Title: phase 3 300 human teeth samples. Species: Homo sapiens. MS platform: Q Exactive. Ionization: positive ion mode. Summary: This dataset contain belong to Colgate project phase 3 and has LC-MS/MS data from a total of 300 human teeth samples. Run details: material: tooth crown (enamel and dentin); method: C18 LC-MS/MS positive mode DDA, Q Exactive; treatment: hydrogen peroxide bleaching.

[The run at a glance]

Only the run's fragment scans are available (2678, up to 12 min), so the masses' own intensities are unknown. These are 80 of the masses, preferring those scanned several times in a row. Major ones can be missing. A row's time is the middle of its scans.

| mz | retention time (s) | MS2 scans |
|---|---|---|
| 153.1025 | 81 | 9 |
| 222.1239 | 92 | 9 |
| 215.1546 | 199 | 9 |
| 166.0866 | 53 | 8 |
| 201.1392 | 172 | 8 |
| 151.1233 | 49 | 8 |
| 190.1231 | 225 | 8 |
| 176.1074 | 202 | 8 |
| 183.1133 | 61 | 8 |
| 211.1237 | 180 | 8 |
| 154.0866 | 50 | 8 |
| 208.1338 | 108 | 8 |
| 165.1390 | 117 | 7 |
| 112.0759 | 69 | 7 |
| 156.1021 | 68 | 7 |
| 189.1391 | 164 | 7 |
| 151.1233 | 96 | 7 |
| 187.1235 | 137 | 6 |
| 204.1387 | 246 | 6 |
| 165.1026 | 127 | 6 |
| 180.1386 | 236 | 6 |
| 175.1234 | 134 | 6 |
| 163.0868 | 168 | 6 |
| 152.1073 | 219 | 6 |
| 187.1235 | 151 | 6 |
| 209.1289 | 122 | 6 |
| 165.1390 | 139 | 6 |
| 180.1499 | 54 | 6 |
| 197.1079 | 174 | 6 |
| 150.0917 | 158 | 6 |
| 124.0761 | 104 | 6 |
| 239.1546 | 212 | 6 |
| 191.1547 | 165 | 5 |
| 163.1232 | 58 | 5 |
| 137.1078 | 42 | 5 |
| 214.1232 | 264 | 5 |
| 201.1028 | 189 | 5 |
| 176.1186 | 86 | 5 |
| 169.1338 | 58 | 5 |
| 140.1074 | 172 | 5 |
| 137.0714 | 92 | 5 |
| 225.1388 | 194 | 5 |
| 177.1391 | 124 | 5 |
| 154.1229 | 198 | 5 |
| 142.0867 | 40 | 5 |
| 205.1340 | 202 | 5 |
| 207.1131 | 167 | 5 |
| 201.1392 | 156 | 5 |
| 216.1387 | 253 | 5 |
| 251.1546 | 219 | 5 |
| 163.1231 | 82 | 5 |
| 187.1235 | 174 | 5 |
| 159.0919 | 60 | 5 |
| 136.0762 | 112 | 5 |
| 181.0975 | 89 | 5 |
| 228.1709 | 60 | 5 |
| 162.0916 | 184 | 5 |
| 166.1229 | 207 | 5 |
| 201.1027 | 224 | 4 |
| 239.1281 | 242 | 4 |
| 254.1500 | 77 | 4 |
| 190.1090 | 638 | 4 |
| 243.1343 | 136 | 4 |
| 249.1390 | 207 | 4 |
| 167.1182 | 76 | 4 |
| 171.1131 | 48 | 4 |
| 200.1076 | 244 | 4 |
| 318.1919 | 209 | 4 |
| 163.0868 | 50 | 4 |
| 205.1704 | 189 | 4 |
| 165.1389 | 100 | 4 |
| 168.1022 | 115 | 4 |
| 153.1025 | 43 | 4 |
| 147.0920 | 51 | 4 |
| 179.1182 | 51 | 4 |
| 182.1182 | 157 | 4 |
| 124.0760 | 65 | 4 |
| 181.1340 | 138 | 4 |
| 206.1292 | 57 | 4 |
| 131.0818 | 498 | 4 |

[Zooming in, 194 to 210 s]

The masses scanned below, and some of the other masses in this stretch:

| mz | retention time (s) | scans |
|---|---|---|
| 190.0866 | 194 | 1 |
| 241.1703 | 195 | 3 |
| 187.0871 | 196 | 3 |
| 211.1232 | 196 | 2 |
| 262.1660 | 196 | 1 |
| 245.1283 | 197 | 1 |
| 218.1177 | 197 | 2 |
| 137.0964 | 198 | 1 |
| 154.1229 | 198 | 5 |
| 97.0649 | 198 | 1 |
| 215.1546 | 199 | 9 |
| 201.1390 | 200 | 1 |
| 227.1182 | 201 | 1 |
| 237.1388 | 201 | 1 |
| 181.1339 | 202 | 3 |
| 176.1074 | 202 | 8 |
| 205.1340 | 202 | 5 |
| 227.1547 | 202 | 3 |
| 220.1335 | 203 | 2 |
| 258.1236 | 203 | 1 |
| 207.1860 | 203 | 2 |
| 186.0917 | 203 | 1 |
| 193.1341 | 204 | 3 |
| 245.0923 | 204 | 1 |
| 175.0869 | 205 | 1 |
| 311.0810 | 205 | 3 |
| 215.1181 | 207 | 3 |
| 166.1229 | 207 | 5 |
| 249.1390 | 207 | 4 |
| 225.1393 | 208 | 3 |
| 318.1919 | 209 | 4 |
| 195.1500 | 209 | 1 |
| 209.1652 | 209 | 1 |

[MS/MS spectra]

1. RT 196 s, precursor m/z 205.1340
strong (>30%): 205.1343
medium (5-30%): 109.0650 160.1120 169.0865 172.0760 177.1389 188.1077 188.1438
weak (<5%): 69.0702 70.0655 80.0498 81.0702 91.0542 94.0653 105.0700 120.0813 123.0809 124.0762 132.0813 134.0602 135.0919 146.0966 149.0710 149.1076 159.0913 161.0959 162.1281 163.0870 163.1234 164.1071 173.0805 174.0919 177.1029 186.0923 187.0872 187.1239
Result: Best ion formula, uncertain: C12H17N2O+. (p = 0.80).
Annotated peaks: 205.1343 C12H17N2O+ (precursor); 188.1077 C12H14NO+ (NH3 lost); 187.1239 C12H15N2+ (H2O lost); 177.1389 C11H17N2+ (CO lost); 177.1029 C10H13N2O+ (C2H4 lost); 174.0919 C11H12NO+ (CH5N lost); 164.1071 C10H14NO+ (C2H3N lost); 163.1234 C10H15N2+ (C2H2O lost); 163.0870 C9H11N2O+ (C3H6 lost); 162.1281 C11H16N+ (HNCO lost); 161.0959 C11H13O+ (CH4N2 lost); 160.1120 C11H14N+ (CH3NO lost); 159.0913 C10H11N2+ (C2H6O lost); 149.1076 C9H13N2+ (C3H4O lost); 149.0710 C8H9N2O+ (C4H8 lost); 146.0966 C10H12N+ (C2H5NO lost); 135.0919 C8H11N2+ (C4H6O lost); 134.0602 C8H8NO+ (C4H9N lost); 132.0813 C9H10N+ (C3H7NO lost); 124.0762 C7H10NO+ (C5H7N lost); 123.0809 C8H11O+ (C4H6N2 lost); 120.0813 C8H10N+ (C4H7NO lost); 109.0650 C7H9O+ (C5H8N2 lost); 105.0700 C8H9+; 94.0653 C6H8N+; 91.0542 C7H7+; 81.0702 C6H9+; 80.0498 C5H6N+; 70.0655 C4H8N+; 69.0702 C5H9+

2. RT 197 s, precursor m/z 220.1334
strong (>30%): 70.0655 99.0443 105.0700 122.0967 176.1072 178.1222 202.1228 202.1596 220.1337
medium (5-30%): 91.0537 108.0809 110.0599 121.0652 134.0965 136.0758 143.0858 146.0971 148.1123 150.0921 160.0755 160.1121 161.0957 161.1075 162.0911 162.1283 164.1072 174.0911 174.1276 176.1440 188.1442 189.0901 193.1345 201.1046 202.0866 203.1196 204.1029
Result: Ion formula C13H18NO2+; adduct and structure open. (p = 0.97).
Annotated peaks: 220.1337 C13H18NO2+ (precursor); 204.1029 C12H14NO2+ (CH4 lost); 202.1228 C13H16NO+ (H2O lost); 178.1222 C11H16NO+ (C2H2O lost); 176.1440 C12H18N+ (CO2 lost); 176.1072 C11H14NO+ (C2H4O lost); 174.1276 C12H16N+ (CH2O2 lost); 174.0911 C11H12NO+ (C2H6O lost); 164.1072 C10H14NO+ (C3H4O lost); 162.1283 C11H16N+ (C2H2O2 lost); 162.0911 C10H12NO+ (C3H6O lost); 161.0957 C11H13O+ (C2H5NO lost); 160.1121 C11H14N+ (C2H4O2 lost); 160.0755 C10H10NO+ (C3H8O lost); 150.0921 C9H12NO+ (C4H6O lost); 148.1123 C10H14N+ (C3H4O2 lost); 146.0971 C10H12N+ (C3H6O2 lost); 143.0858 C11H11+ (C2H7NO2 lost); 136.0758 C8H10NO+ (C5H8O lost); 134.0965 C9H12N+ (C4H6O2 lost); 122.0967 C8H12N+ (C5H6O2 lost); 121.0652 C8H9O+ (C5H9NO lost); 110.0599 C6H8NO+; 108.0809 C7H10N+; 105.0700 C8H9+; 99.0443 C5H7O2+; 91.0537 C7H7+; 70.0655 C4H8N+

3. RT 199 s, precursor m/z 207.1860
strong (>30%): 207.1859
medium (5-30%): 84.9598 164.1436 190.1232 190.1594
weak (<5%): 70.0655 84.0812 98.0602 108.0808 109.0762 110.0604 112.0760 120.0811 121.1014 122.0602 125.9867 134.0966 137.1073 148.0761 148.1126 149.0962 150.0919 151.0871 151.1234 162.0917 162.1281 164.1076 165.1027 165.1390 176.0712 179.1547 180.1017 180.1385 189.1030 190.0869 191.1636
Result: Ion C13H23N2+, likely [M+H]+ of C13H22N2; structure open. (p = 0.80).
Annotated peaks: 207.1859 C13H23N2+ (precursor); 190.1594 C13H20N+ (NH3 lost); 179.1547 C11H19N2+ (C2H4 lost); 165.1390 C10H17N2+ (C3H6 lost); 164.1436 C11H18N+ (C2H5N lost); 162.1281 C11H16N+ (C2H7N lost); 151.1234 C9H15N2+ (C4H8 lost); 148.1126 C10H14N+ (C3H9N lost); 137.1073 C8H13N2+ (C5H10 lost); 134.0966 C9H12N+ (C4H11N lost); 121.1014 C9H13+ (C4H10N2 lost); 120.0811 C8H10N+ (C5H13N lost); 109.0762 C6H9N2+ (C7H14 lost); 108.0808 C7H10N+ (C6H13N lost); 84.0812 C5H10N+; 70.0655 C4H8N+

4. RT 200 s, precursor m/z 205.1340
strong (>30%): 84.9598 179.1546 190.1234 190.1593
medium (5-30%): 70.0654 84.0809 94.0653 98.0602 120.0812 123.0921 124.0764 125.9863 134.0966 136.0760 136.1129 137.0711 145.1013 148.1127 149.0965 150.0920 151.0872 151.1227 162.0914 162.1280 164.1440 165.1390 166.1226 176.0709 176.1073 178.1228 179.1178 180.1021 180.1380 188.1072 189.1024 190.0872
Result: Best ion formula, uncertain: C12H17N2O+. (p = 0.53).
Annotated peaks: 189.1024 C11H13N2O+ (CH4 lost); 188.1072 C12H14NO+ (NH3 lost); 179.1178 C10H15N2O+ (C2H2 lost); 178.1228 C11H16NO+ (HCN lost); 176.1073 C11H14NO+ (CH3N lost); 166.1226 C10H16NO+ (C2HN lost); 162.1280 C11H16N+ (HNCO lost); 162.0914 C10H12NO+ (C2H5N lost); 151.1227 C9H15N2+ (C3H2O lost); 151.0872 C8H11N2O+ (C4H6 lost); 150.0920 C9H12NO+ (C3H5N lost); 149.0965 C10H13O+ (C2H4N2 lost); 148.1127 C10H14N+ (C2H3NO lost); 145.1013 C11H13+ (CH4N2O lost); 137.0711 C7H9N2O+ (C5H8 lost); 136.1129 C9H14N+ (C3H3NO lost); 136.0760 C8H10NO+ (C4H7N lost); 134.0966 C9H12N+ (C3H5NO lost); 124.0764 C7H10NO+ (C5H7N lost); 123.0921 C7H11N2+ (C5H6O lost); 120.0812 C8H10N+ (C4H7NO lost); 98.0602 C5H8NO+; 94.0653 C6H8N+; 84.0809 C5H10N+; 70.0654 C4H8N+

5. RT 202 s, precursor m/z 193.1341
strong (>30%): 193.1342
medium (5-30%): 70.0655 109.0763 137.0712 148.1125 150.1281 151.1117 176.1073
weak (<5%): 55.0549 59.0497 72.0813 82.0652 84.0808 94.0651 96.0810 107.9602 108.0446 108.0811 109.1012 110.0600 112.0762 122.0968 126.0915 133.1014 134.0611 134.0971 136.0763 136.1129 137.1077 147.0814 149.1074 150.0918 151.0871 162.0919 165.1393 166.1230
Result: Best ion formula, uncertain: C11H17N2O+. (p = 0.88).
Annotated peaks: 193.1342 C11H17N2O+ (precursor); 176.1073 C11H14NO+ (NH3 lost); 166.1230 C10H16NO+ (HCN lost); 165.1393 C10H17N2+ (CO lost); 162.0919 C10H12NO+ (CH5N lost); 151.1117 C10H15O+ (CH2N2 lost); 151.0871 C8H11N2O+ (C3H6 lost); 150.1281 C10H16N+ (HNCO lost); 150.0918 C9H12NO+ (C2H5N lost); 149.1074 C9H13N2+ (C2H4O lost); 148.1125 C10H14N+ (CH3NO lost); 147.0814 C10H11O+ (CH6N2 lost); 137.1077 C8H13N2+ (C3H4O lost); 137.0712 C7H9N2O+ (C4H8 lost); 136.1129 C9H14N+ (C2H3NO lost); 136.0763 C8H10NO+ (C3H7N lost); 134.0971 C9H12N+ (C2H5NO lost); 134.0611 C8H8NO+ (C3H9N lost); 133.1014 C10H13+ (CH4N2O lost); 126.0915 C7H12NO+ (C4H5N lost); 122.0968 C8H12N+ (C3H5NO lost); 112.0762 C6H10NO+ (C5H7N lost); 110.0600 C6H8NO+ (C5H9N lost); 109.1012 C8H13+ (C3H4N2O lost); 109.0763 C6H9N2+ (C5H8O lost); 108.0811 C7H10N+ (C4H7NO lost); 108.0446 C6H6NO+ (C5H11N lost); 96.0810 C6H10N+ (C5H7NO lost); 94.0651 C6H8N+ (C5H9NO lost); 84.0808 C5H10N+; 82.0652 C5H8N+; 72.0813 C4H10N+; 70.0655 C4H8N+; 59.0497 C3H7O+; 55.0549 C4H7+

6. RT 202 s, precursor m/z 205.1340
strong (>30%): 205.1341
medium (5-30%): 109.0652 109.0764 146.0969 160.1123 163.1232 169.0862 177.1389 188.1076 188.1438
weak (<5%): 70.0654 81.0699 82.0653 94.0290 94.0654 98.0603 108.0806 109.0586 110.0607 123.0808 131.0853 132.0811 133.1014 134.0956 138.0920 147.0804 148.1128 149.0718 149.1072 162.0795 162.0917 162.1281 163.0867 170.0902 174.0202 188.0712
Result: Ion formula C12H17N2O+; adduct and structure open. (p = 0.97).
Annotated peaks: 205.1341 C12H17N2O+ (precursor); 188.1076 C12H14NO+ (NH3 lost); 177.1389 C11H17N2+ (CO lost); 163.1232 C10H15N2+ (C2H2O lost); 163.0867 C9H11N2O+ (C3H6 lost); 162.1281 C11H16N+ (HNCO lost); 162.0917 C10H12NO+ (C2H5N lost); 162.0795 C9H10N2O+•; 160.1123 C11H14N+ (CH3NO lost); 149.1072 C9H13N2+ (C3H4O lost); 149.0718 C8H9N2O+ (C4H8 lost); 148.1128 C10H14N+ (C2H3NO lost); 147.0804 C10H11O+ (C2H6N2 lost); 146.0969 C10H12N+ (C2H5NO lost); 138.0920 C8H12NO+ (C4H5N lost); 133.1014 C10H13+ (C2H4N2O lost); 132.0811 C9H10N+ (C3H7NO lost); 131.0853 C10H11+ (C2H6N2O lost); 123.0808 C8H11O+ (C4H6N2 lost); 110.0607 C6H8NO+ (C6H9N lost); 109.0764 C6H9N2+ (C6H8O lost); 109.0652 C7H9O+ (C5H8N2 lost); 108.0806 C7H10N+ (C5H7NO lost); 98.0603 C5H8NO+; 94.0654 C6H8N+; 94.0290 C5H4NO+; 82.0653 C5H8N+; 81.0699 C6H9+; 70.0654 C4H8N+

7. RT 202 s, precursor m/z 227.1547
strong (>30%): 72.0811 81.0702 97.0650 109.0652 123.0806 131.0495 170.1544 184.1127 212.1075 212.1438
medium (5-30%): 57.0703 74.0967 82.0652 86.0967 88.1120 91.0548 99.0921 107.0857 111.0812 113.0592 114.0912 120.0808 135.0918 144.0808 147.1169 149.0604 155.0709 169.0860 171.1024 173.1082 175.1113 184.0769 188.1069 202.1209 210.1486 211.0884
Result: Best ion formula, uncertain: C15H19N2+. A better scan would help confirm this. Much of the strong signal is not assigned to this ion.

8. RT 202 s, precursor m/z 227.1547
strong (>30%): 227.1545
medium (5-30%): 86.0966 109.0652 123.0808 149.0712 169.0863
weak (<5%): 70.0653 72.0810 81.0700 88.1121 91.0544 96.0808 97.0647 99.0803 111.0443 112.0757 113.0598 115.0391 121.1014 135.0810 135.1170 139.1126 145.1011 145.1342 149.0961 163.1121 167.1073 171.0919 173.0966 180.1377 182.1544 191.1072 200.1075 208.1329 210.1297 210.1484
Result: Best ion formula, uncertain: C15H19N2+. A better scan would help confirm this.

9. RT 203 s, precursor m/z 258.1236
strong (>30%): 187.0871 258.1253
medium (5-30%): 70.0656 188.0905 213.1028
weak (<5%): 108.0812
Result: Ion C14H16N3O2+, likely [M+H]+ of C14H15N3O2; structure open. (p = 0.75).
Annotated peaks: 258.1253 C14H16N3O2+ (precursor); 213.1028 C13H13N2O+ (CH3NO lost); 187.0871 C11H11N2O+ (C3H5NO lost); 108.0812 C7H10N+; 70.0656 C4H8N+

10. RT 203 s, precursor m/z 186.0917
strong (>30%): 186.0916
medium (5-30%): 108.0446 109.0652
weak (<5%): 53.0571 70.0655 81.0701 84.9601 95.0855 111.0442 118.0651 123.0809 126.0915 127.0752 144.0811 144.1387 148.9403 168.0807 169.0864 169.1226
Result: Ion formula C12H12NO+; adduct and structure open. (p = 1.00).
Annotated peaks: 186.0916 C12H12NO+ (precursor); 168.0807 C12H10N+ (H2O lost); 144.0811 C10H10N+ (C2H2O lost); 118.0651 C8H8N+ (C4H4O lost); 109.0652 C7H9O+ (C5H3N lost); 108.0446 C6H6NO+ (C6H6 lost); 81.0701 C6H9+; 70.0655 C4H8N+

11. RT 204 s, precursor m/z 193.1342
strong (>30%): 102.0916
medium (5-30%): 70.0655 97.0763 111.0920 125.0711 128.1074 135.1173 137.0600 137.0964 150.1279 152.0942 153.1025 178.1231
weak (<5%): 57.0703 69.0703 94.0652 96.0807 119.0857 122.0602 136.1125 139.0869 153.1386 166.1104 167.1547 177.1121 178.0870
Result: Best ion formula, uncertain: C11H17N2O+. (p = 0.53).
Annotated peaks: 153.1025 C8H13N2O+ (C3H4 lost); 150.1279 C10H16N+ (HNCO lost); 139.0869 C7H11N2O+ (C4H6 lost); 137.0964 C9H13O+ (C2H4N2 lost); 136.1125 C9H14N+ (C2H3NO lost); 135.1173 C10H15+ (CH2N2O lost); 128.1074 C7H14NO+ (C4H3N lost); 125.0711 C6H9N2O+ (C5H8 lost); 122.0602 C7H8NO+ (C4H9N lost); 119.0857 C9H11+ (C2H6N2O lost); 111.0920 C6H11N2+ (C5H6O lost); 102.0916 C5H12NO+ (C6H5N lost); 97.0763 C5H9N2+ (C6H8O lost); 96.0807 C6H10N+ (C5H7NO lost); 94.0652 C6H8N+ (C5H9NO lost); 70.0655 C4H8N+; 69.0703 C5H9+; 57.0703 C4H9+

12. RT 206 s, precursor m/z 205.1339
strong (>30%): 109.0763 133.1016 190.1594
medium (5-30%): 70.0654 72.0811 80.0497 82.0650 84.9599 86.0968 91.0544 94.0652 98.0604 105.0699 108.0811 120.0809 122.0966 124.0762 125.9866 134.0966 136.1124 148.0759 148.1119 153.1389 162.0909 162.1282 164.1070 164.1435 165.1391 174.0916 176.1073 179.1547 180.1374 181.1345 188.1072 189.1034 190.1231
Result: Best ion formula, uncertain: C12H17N2O+. A better scan would help confirm this. (p = 0.83).
Annotated peaks: 189.1034 C11H13N2O+ (CH4 lost); 188.1072 C12H14NO+ (NH3 lost); 176.1073 C11H14NO+ (CH3N lost); 174.0916 C11H12NO+ (CH5N lost); 164.1070 C10H14NO+ (C2H3N lost); 162.1282 C11H16N+ (HNCO lost); 162.0909 C10H12NO+ (C2H5N lost); 148.1119 C10H14N+ (C2H3NO lost); 148.0759 C9H10NO+ (C3H7N lost); 136.1124 C9H14N+ (C3H3NO lost); 134.0966 C9H12N+ (C3H5NO lost); 133.1016 C10H13+ (C2H4N2O lost); 124.0762 C7H10NO+ (C5H7N lost); 122.0966 C8H12N+ (C4H5NO lost); 120.0809 C8H10N+ (C4H7NO lost); 109.0763 C6H9N2+ (C6H8O lost); 108.0811 C7H10N+ (C5H7NO lost); 105.0699 C8H9+; 98.0604 C5H8NO+; 94.0652 C6H8N+; 91.0544 C7H7+; 86.0968 C5H12N+; 82.0650 C5H8N+; 80.0497 C5H6N+; 72.0811 C4H10N+; 70.0654 C4H8N+

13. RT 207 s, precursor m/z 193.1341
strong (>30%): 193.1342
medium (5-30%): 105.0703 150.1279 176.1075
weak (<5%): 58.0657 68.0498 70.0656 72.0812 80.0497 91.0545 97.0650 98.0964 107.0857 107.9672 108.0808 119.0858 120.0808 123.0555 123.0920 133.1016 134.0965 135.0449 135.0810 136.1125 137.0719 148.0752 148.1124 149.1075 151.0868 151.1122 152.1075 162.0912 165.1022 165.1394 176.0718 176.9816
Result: Best ion formula, uncertain: C11H17N2O+. (p = 0.82).
Annotated peaks: 193.1342 C11H17N2O+ (precursor); 176.1075 C11H14NO+ (NH3 lost); 165.1394 C10H17N2+ (CO lost); 165.1022 C9H13N2O+ (C2H4 lost); 162.0912 C10H12NO+ (CH5N lost); 152.1075 C9H14NO+ (C2H3N lost); 151.1122 C10H15O+ (CH2N2 lost); 151.0868 C8H11N2O+ (C3H6 lost); 150.1279 C10H16N+ (HNCO lost); 149.1075 C9H13N2+ (C2H4O lost); 148.1124 C10H14N+ (CH3NO lost); 148.0752 C9H10NO+ (C2H7N lost); 137.0719 C7H9N2O+ (C4H8 lost); 136.1125 C9H14N+ (C2H3NO lost); 135.0810 C9H11O+ (C2H6N2 lost); 134.0965 C9H12N+ (C2H5NO lost); 133.1016 C10H13+ (CH4N2O lost); 123.0920 C7H11N2+ (C4H6O lost); 123.0555 C6H7N2O+ (C5H10 lost); 120.0808 C8H10N+ (C3H7NO lost); 119.0858 C9H11+ (C2H6N2O lost); 108.0808 C7H10N+ (C4H7NO lost); 107.0857 C8H11+ (C3H6N2O lost); 105.0703 C8H9+ (C3H8N2O lost); 98.0964 C6H12N+ (C5H5NO lost); 97.0650 C6H9O+ (C5H8N2 lost); 91.0545 C7H7+; 80.0497 C5H6N+; 72.0812 C4H10N+; 70.0656 C4H8N+; 68.0498 C4H6N+; 58.0657 C3H8N+

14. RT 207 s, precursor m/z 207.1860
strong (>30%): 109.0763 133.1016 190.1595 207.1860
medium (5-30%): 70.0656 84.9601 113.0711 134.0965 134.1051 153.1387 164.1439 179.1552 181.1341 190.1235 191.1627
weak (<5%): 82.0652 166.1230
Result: Ion C13H23N2+, likely [M+H]+ of C13H22N2; structure open. (p = 0.97). Likely class: Benzene and substituted derivatives.
Annotated peaks: 207.1860 C13H23N2+ (precursor); 190.1595 C13H20N+ (NH3 lost); 179.1552 C11H19N2+ (C2H4 lost); 164.1439 C11H18N+ (C2H5N lost); 153.1387 C9H17N2+ (C4H6 lost); 134.0965 C9H12N+ (C4H11N lost); 133.1016 C10H13+ (C3H10N2 lost); 109.0763 C6H9N2+ (C7H14 lost); 82.0652 C5H8N+; 70.0656 C4H8N+

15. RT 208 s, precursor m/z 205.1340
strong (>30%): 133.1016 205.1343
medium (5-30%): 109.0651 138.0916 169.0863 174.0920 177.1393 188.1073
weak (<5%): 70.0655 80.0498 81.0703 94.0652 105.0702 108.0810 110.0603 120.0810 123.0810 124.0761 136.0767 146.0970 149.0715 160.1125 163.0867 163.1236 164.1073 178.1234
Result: Ion formula C12H17N2O+; adduct and structure open. (p = 0.99).
Annotated peaks: 205.1343 C12H17N2O+ (precursor); 188.1073 C12H14NO+ (NH3 lost); 178.1234 C11H16NO+ (HCN lost); 177.1393 C11H17N2+ (CO lost); 174.0920 C11H12NO+ (CH5N lost); 164.1073 C10H14NO+ (C2H3N lost); 163.1236 C10H15N2+ (C2H2O lost); 163.0867 C9H11N2O+ (C3H6 lost); 160.1125 C11H14N+ (CH3NO lost); 149.0715 C8H9N2O+ (C4H8 lost); 146.0970 C10H12N+ (C2H5NO lost); 138.0916 C8H12NO+ (C4H5N lost); 136.0767 C8H10NO+ (C4H7N lost); 133.1016 C10H13+ (C2H4N2O lost); 124.0761 C7H10NO+ (C5H7N lost); 123.0810 C8H11O+ (C4H6N2 lost); 120.0810 C8H10N+ (C4H7NO lost); 110.0603 C6H8NO+ (C6H9N lost); 109.0651 C7H9O+ (C5H8N2 lost); 108.0810 C7H10N+ (C5H7NO lost); 105.0702 C8H9+; 94.0652 C6H8N+; 81.0703 C6H9+; 80.0498 C5H6N+; 70.0655 C4H8N+

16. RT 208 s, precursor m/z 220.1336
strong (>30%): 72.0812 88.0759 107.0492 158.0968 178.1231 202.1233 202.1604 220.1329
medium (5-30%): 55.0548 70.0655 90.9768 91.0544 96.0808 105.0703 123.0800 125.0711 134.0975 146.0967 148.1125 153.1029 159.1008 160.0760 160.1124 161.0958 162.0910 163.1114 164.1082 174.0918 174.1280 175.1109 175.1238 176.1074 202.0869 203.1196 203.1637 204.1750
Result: Ion formula C13H18NO2+; adduct and structure open. (p = 0.98).
Annotated peaks: 220.1329 C13H18NO2+ (precursor); 202.1233 C13H16NO+ (H2O lost); 178.1231 C11H16NO+ (C2H2O lost); 176.1074 C11H14NO+ (C2H4O lost); 174.1280 C12H16N+ (CH2O2 lost); 174.0918 C11H12NO+ (C2H6O lost); 164.1082 C10H14NO+ (C3H4O lost); 163.1114 C11H15O+ (C2H3NO lost); 162.0910 C10H12NO+ (C3H6O lost); 161.0958 C11H13O+ (C2H5NO lost); 160.1124 C11H14N+ (C2H4O2 lost); 160.0760 C10H10NO+ (C3H8O lost); 158.0968 C11H12N+ (C2H6O2 lost); 148.1125 C10H14N+ (C3H4O2 lost); 146.0967 C10H12N+ (C3H6O2 lost); 134.0975 C9H12N+ (C4H6O2 lost); 123.0800 C8H11O+ (C5H7NO lost); 107.0492 C7H7O+; 105.0703 C8H9+; 96.0808 C6H10N+; 91.0544 C7H7+; 88.0759 C4H10NO+; 72.0812 C4H10N+; 70.0655 C4H8N+; 55.0548 C4H7+

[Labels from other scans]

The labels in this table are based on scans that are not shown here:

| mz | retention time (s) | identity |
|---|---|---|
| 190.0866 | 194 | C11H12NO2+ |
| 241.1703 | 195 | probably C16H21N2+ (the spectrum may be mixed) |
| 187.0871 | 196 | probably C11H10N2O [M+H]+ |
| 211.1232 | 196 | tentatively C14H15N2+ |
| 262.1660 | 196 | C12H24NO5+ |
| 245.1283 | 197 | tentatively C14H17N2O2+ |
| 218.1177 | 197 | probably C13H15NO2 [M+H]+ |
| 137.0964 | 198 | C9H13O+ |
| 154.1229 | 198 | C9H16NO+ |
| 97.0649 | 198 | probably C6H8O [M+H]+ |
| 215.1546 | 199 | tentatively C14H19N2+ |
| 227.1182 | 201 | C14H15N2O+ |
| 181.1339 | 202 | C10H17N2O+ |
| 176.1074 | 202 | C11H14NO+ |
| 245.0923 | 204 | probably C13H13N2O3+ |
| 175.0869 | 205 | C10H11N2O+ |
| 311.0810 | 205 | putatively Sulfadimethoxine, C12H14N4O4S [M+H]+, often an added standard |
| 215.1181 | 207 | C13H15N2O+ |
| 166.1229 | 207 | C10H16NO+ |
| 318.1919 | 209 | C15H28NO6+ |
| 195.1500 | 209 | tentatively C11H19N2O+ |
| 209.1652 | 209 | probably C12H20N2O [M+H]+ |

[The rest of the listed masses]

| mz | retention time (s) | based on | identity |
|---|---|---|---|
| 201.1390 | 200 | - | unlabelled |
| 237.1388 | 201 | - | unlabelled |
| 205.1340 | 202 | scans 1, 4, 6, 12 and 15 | tentatively C12H17N2O+ |
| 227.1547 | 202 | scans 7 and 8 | tentatively C15H19N2+ (the spectrum may be mixed) |
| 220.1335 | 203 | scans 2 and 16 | C13H18NO2+ |
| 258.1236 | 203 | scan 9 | probably C14H15N3O2 [M+H]+ |
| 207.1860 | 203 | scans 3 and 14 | probably C13H22N2 [M+H]+ |
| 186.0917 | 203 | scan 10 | C12H12NO+ |
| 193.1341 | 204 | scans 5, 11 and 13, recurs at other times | tentatively C11H17N2O+ (perhaps background, or a peak's tail) |
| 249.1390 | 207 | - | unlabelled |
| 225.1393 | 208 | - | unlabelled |